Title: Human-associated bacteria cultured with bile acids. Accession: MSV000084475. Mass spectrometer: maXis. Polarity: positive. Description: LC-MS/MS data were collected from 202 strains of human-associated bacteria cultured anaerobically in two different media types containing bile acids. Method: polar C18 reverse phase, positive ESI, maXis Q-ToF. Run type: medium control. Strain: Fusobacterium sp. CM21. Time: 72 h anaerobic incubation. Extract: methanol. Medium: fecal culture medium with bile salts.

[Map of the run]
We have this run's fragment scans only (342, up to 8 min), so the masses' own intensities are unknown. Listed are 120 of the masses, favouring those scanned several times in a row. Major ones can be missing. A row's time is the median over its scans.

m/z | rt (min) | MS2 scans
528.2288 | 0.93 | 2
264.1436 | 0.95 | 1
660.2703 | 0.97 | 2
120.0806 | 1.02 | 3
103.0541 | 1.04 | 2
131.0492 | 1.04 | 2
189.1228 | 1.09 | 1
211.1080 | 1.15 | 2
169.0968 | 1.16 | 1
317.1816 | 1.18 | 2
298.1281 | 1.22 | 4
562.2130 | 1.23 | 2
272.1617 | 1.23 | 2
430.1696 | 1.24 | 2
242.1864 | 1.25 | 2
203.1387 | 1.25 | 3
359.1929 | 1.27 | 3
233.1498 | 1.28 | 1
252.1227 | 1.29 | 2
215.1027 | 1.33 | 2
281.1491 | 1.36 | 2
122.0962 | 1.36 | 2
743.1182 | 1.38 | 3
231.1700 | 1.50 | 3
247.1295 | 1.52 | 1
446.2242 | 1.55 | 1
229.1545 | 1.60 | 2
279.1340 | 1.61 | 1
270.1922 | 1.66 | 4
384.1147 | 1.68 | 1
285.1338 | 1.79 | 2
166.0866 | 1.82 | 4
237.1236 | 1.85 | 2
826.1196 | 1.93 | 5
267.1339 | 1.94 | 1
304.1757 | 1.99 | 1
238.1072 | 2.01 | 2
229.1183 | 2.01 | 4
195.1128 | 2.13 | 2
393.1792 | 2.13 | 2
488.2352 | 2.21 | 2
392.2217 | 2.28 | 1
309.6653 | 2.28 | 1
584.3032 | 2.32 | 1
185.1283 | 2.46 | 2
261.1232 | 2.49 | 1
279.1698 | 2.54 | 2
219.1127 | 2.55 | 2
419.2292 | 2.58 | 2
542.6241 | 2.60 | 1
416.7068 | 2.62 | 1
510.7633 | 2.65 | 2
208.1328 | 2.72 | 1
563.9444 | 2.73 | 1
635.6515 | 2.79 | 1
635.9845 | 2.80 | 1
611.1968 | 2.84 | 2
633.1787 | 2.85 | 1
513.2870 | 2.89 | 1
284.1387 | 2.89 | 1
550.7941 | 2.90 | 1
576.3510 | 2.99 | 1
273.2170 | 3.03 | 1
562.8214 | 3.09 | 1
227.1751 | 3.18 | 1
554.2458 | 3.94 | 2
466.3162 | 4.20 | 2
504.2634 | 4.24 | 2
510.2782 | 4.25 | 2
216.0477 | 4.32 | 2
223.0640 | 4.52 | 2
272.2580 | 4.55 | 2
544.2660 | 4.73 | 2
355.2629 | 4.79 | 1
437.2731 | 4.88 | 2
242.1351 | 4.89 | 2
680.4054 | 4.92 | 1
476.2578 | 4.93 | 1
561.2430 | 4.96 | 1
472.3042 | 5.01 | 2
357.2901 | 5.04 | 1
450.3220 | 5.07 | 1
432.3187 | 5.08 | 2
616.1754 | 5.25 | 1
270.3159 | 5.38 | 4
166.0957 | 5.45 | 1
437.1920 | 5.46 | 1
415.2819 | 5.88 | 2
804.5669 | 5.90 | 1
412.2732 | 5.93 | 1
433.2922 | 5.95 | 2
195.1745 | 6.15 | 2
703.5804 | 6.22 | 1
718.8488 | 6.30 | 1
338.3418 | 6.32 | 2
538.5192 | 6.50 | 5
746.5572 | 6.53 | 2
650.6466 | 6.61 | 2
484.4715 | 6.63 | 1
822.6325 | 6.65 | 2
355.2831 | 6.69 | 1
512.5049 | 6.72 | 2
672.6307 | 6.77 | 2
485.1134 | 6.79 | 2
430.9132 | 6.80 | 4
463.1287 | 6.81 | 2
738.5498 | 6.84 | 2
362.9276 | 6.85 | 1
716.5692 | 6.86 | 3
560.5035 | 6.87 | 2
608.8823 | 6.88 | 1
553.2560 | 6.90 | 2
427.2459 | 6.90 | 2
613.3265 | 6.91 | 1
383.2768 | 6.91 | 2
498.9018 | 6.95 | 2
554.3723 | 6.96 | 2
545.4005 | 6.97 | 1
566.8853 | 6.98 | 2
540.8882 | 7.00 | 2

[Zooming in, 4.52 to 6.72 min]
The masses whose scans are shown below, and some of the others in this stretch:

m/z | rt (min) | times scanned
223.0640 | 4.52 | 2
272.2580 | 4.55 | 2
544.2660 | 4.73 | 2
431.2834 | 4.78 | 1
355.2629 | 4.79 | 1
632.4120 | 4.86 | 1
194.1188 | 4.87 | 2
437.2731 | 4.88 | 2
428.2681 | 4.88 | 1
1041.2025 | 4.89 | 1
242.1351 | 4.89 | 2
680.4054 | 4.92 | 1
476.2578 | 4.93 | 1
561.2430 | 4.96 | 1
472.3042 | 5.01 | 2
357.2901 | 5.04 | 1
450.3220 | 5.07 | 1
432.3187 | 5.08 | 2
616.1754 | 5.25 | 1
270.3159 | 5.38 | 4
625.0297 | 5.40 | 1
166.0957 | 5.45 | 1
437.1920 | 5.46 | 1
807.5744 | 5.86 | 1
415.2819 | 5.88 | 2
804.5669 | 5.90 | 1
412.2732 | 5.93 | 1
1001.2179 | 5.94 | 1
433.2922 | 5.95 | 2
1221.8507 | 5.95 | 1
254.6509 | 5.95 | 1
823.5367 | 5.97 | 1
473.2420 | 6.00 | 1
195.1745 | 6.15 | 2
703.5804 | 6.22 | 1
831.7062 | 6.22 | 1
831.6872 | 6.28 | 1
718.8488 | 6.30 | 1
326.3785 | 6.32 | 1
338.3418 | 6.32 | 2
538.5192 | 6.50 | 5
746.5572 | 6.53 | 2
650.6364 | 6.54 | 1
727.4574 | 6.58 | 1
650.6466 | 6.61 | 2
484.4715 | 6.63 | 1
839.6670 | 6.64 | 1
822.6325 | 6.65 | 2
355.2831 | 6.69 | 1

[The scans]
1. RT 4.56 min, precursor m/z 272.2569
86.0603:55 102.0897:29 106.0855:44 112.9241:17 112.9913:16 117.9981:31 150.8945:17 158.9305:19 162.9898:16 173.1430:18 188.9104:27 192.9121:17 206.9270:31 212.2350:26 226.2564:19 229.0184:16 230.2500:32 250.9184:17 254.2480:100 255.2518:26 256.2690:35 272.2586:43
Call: Ion formula C16H34NO2+; adduct and structure open. A better scan would help confirm this. Much of the strong signal is not assigned to this ion.

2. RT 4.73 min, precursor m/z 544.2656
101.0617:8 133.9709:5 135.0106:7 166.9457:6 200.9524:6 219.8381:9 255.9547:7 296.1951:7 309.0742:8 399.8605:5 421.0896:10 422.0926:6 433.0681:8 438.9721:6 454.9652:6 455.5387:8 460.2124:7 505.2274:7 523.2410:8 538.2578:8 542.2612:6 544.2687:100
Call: Tentative composition C31H39NNaO6+. A better scan would help confirm this.

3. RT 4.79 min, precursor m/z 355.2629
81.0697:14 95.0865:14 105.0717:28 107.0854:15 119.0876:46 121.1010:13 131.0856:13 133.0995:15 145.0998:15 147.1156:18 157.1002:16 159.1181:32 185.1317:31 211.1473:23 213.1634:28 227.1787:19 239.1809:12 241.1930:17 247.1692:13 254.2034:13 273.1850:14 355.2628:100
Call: Ion formula C24H35O2+; adduct and structure open.

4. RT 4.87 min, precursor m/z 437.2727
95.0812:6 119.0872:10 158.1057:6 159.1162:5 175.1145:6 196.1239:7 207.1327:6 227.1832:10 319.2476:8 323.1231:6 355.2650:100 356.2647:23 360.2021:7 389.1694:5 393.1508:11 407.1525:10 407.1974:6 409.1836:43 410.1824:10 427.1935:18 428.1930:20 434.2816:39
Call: Tentative composition C25H41O4S+. Much of the strong signal is not assigned to this ion.

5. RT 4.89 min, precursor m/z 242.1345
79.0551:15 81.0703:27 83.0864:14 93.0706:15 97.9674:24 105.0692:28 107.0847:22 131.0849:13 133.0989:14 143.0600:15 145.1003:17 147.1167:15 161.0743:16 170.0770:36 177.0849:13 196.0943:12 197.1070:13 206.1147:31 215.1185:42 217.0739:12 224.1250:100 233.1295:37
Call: Fragments with one fitting formula: 93.0706 C7H9+, 83.0864 C6H11+, 81.0703 C6H9+, 79.0551 C6H7+. Formula: undetermined. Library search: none.

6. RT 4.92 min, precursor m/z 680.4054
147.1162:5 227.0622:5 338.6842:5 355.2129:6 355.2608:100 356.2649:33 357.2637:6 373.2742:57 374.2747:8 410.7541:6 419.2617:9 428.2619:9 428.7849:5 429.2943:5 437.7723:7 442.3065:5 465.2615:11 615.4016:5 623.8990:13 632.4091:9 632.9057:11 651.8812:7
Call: Tentative composition C36H58NO11+. A better scan would help confirm this.

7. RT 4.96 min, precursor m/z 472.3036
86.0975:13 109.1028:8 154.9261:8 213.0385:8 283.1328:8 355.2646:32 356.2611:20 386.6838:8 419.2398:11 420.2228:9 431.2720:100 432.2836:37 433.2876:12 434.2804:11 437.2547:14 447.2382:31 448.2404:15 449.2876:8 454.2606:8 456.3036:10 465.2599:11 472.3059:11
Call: Tentative composition C26H43NNaO5+. A better scan would help confirm this. Much of the strong signal is not assigned to this ion.

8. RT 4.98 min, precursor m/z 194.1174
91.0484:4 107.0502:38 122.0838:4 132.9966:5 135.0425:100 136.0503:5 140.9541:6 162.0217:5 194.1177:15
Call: Ion formula C11H16NO2+; adduct and structure open. A better scan would help confirm this. Much of the strong signal is not assigned to this ion.

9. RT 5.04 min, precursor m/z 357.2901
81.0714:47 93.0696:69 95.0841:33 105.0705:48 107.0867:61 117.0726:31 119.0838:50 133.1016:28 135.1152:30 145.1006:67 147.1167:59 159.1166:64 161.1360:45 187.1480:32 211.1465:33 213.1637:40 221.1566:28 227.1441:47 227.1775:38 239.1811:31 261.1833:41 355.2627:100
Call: Fragments with one fitting formula: 159.1166 C12H15+, 147.1167 C11H15+, 145.1006 C11H13+, 133.1016 C10H13+, 105.0705 C8H9+, 93.0696 C7H9+. Formula: undetermined. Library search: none.

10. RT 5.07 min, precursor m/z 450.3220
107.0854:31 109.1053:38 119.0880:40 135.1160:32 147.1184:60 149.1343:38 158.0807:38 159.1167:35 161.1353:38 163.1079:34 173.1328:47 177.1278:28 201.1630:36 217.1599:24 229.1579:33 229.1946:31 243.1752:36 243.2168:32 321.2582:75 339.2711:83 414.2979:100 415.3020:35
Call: glycodeoxycholic acid, CC(CCC(=O)NCC(=O)O)C1CCC2C3CCC4CC(O)CCC4(C)C3CC(O)C12C or a close isomer (C26H43NO5, [M+H]+).

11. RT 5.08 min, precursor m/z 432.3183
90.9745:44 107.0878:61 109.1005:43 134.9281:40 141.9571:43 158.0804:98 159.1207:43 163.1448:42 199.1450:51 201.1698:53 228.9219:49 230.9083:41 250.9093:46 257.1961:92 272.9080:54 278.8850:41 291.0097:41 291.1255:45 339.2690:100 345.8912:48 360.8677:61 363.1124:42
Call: Fragments with one fitting formula: 109.1005 C8H13+. Formula: undetermined. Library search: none.

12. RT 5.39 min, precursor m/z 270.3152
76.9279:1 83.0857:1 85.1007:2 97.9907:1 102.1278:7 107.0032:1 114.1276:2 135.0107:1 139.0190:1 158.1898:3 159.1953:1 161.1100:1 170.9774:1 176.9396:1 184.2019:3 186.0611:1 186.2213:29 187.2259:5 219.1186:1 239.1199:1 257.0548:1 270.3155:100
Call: Ion formula C18H40N+; adduct and structure open. A better scan would help confirm this. (p = 0.97).
Peak formulas, by exact mass:
- m/z 85.1007 C6H13+
- m/z 102.1278 C6H16N+
- m/z 114.1276 C7H16N+
- m/z 158.1898 C10H24N+
- m/z 186.2213 C12H28N+ (loss of C6H12)
- m/z 270.3155 C18H40N+ (precursor)

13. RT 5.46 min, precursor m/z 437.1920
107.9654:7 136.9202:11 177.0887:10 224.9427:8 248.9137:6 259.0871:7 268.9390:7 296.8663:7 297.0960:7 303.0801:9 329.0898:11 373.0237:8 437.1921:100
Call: Tentative composition C24H30NaO6+. A better scan would help confirm this.

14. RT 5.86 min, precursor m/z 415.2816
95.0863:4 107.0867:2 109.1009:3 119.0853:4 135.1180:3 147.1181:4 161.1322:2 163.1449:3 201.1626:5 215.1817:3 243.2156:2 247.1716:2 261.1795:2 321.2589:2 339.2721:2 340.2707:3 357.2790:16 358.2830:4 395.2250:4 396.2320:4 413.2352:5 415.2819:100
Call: [M+Na]+ of C24H40O4; a weak lead is ChenoDeoxyCholic acid, CC(CCC(=O)O)C1CCC2C3C(O)CC4CC(O)CCC4(C)C3CCC12C or something close to it.

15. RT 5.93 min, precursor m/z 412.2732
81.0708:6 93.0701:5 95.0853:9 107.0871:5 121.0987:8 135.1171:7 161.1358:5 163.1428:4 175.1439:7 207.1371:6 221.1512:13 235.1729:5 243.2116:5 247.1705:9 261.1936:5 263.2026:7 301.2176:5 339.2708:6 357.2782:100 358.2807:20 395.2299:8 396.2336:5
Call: Fragments with one fitting formula: 135.1171 C10H15+, 95.0853 C7H11+, 93.0701 C7H9+, 81.0708 C6H9+. Formula: undetermined. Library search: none.

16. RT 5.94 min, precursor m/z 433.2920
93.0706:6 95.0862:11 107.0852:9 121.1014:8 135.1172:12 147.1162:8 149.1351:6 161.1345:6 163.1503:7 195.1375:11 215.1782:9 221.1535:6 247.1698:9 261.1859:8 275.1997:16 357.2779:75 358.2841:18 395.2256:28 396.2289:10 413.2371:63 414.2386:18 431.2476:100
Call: Ion formula C24H42NaO5+; adduct and structure open. This ion alone may not settle the call. Much of the strong signal is not assigned to this ion.

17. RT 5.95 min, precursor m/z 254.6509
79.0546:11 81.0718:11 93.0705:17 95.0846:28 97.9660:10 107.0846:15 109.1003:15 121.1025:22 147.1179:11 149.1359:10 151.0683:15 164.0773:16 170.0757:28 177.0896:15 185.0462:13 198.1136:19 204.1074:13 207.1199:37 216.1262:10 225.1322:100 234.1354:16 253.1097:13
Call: Formula: undetermined. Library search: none.

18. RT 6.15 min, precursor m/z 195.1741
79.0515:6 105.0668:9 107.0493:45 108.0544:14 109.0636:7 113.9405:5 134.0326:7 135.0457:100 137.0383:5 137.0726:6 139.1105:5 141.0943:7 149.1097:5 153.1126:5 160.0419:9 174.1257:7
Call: Ion formula C13H23O+; adduct and structure open. A better scan would help confirm this. Much of the strong signal is not assigned to this ion.

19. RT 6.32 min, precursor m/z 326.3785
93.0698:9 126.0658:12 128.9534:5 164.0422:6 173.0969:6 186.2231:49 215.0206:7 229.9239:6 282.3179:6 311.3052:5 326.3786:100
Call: Tentative composition C22H48N+.

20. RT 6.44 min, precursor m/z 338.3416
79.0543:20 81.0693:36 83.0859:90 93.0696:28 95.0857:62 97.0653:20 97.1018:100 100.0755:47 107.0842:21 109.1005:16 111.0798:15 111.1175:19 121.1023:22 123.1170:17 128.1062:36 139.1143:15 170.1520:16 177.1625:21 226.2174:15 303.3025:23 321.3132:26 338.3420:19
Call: C22H44NO+; most likely C22H43NO as [M+H]+. No structure assigned. (p = 0.96). Likely class: Fatty Acyls.
Peak formulas, by exact mass:
- m/z 79.0543 C6H7+
- m/z 81.0693 C6H9+
- m/z 83.0859 C6H11+
- m/z 93.0696 C7H9+
- m/z 95.0857 C7H11+
- m/z 97.0653 C6H9O+
- m/z 97.1018 C7H13+
- m/z 100.0755 C5H10NO+
- m/z 109.1005 C8H13+
- m/z 111.0798 C7H11O+
- m/z 111.1175 C8H15+
- m/z 123.1170 C9H15+
- m/z 128.1062 C7H14NO+
- m/z 226.2174 C14H28NO+
- m/z 321.3132 C22H41O+ (loss of NH3)
- m/z 338.3420 C22H44NO+ (precursor)

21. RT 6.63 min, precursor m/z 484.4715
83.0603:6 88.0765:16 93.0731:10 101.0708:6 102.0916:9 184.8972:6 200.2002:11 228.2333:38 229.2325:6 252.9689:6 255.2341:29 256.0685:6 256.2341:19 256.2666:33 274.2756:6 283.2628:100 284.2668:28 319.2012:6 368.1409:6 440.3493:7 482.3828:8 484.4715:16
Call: Tentative composition C30H62NO3+. (p = 0.77).
Peak formulas, by exact mass:
- m/z 88.0765 C4H10NO+
- m/z 102.0916 C5H12NO+
- m/z 200.2002 C12H26NO+
- m/z 228.2333 C14H30NO+
- m/z 274.2756 C16H36NO2+
- m/z 283.2628 C18H35O2+
- m/z 484.4715 C30H62NO3+ (precursor)

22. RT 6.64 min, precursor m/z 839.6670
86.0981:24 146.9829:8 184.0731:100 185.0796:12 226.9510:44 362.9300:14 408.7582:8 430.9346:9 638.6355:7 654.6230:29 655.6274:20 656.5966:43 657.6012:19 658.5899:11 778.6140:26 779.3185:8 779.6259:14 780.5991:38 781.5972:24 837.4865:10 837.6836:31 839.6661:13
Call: Tentative composition C46H93N2NaO7P+. (p = 0.61).
Peak formulas, by exact mass:
- m/z 779.6259 C45H89NaO6P+ (loss of CH4N2O)
- m/z 839.6661 C46H93N2NaO7P+ (precursor)

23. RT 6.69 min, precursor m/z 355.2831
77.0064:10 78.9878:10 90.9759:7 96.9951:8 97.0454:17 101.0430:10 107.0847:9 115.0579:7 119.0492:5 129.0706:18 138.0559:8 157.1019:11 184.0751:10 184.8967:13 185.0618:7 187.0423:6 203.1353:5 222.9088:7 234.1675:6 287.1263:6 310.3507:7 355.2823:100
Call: Fragments with one fitting formula: 129.0706 C10H9+, 107.0847 C8H11+. Formula: undetermined. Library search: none.

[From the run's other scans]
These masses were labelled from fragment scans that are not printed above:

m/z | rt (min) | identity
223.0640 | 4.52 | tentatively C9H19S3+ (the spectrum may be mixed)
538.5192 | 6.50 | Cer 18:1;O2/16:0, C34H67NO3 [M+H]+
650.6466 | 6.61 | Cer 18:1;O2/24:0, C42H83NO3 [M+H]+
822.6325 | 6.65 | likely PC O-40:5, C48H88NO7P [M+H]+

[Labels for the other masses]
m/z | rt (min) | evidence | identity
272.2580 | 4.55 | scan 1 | probably C16H34NO2+ (the spectrum may be mixed)
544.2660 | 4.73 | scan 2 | tentatively C31H39NNaO6+
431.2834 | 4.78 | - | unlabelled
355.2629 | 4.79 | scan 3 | probably C24H35O2+
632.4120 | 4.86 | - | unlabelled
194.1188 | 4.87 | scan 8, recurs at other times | probably C11H16NO2+ (the spectrum may be mixed) (perhaps background, or a peak's tail)
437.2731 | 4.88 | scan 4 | tentatively C25H41O4S+ (the spectrum may be mixed)
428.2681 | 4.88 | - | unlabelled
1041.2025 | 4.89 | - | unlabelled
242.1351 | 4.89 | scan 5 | unlabelled
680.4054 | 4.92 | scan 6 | tentatively C36H58NO11+
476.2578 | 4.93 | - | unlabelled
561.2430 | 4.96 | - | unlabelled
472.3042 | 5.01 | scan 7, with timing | probably [M+Na]+ of the molecule that gives 450.3220 (likely glycodeoxycholic acid or an isomer)
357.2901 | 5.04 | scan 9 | unlabelled
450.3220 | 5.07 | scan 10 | likely glycodeoxycholic acid or an isomer, C26H43NO5 [M+H]+
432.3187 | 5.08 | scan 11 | unlabelled
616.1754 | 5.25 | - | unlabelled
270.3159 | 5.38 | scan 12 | probably C18H40N+
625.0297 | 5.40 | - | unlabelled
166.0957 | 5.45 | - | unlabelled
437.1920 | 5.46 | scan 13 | tentatively C24H30NaO6+
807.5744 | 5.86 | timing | probably [2M+Na]+ of the molecule that gives 415.2819 (tentatively ChenoDeoxyCholic acid or an isomer)
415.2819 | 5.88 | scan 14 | tentatively ChenoDeoxyCholic acid or an isomer, C24H40O4 [M+Na]+
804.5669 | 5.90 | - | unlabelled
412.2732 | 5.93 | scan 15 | unlabelled
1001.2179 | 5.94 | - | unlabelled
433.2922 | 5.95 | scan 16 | probably C24H42NaO5+ (the spectrum may be mixed)
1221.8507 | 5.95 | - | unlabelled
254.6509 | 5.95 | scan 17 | unlabelled
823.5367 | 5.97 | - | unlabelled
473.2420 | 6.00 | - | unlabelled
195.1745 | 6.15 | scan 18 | probably C13H23O+ (the spectrum may be mixed)
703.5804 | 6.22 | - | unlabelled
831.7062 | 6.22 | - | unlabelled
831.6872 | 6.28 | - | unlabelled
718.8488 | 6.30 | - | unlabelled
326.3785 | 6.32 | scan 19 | tentatively C22H48N+
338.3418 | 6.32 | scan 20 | probably C22H43NO [M+H]+
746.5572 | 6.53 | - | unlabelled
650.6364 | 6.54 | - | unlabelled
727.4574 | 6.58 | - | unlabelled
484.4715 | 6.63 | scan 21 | tentatively C30H62NO3+
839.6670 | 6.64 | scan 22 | tentatively C46H93N2NaO7P+
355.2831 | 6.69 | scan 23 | unlabelled

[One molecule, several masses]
- At 5.07 min, 2 masses probably come from one molecule, likely glycodeoxycholic acid or an isomer (C26H43NO5): 450.3220 [M+H]+ and 472.3042 [M+Na]+.
- At 5.88 min, 2 masses probably come from one molecule, tentatively ChenoDeoxyCholic acid or an isomer (C24H40O4): 415.2819 [M+Na]+ and 807.5744 [2M+Na]+.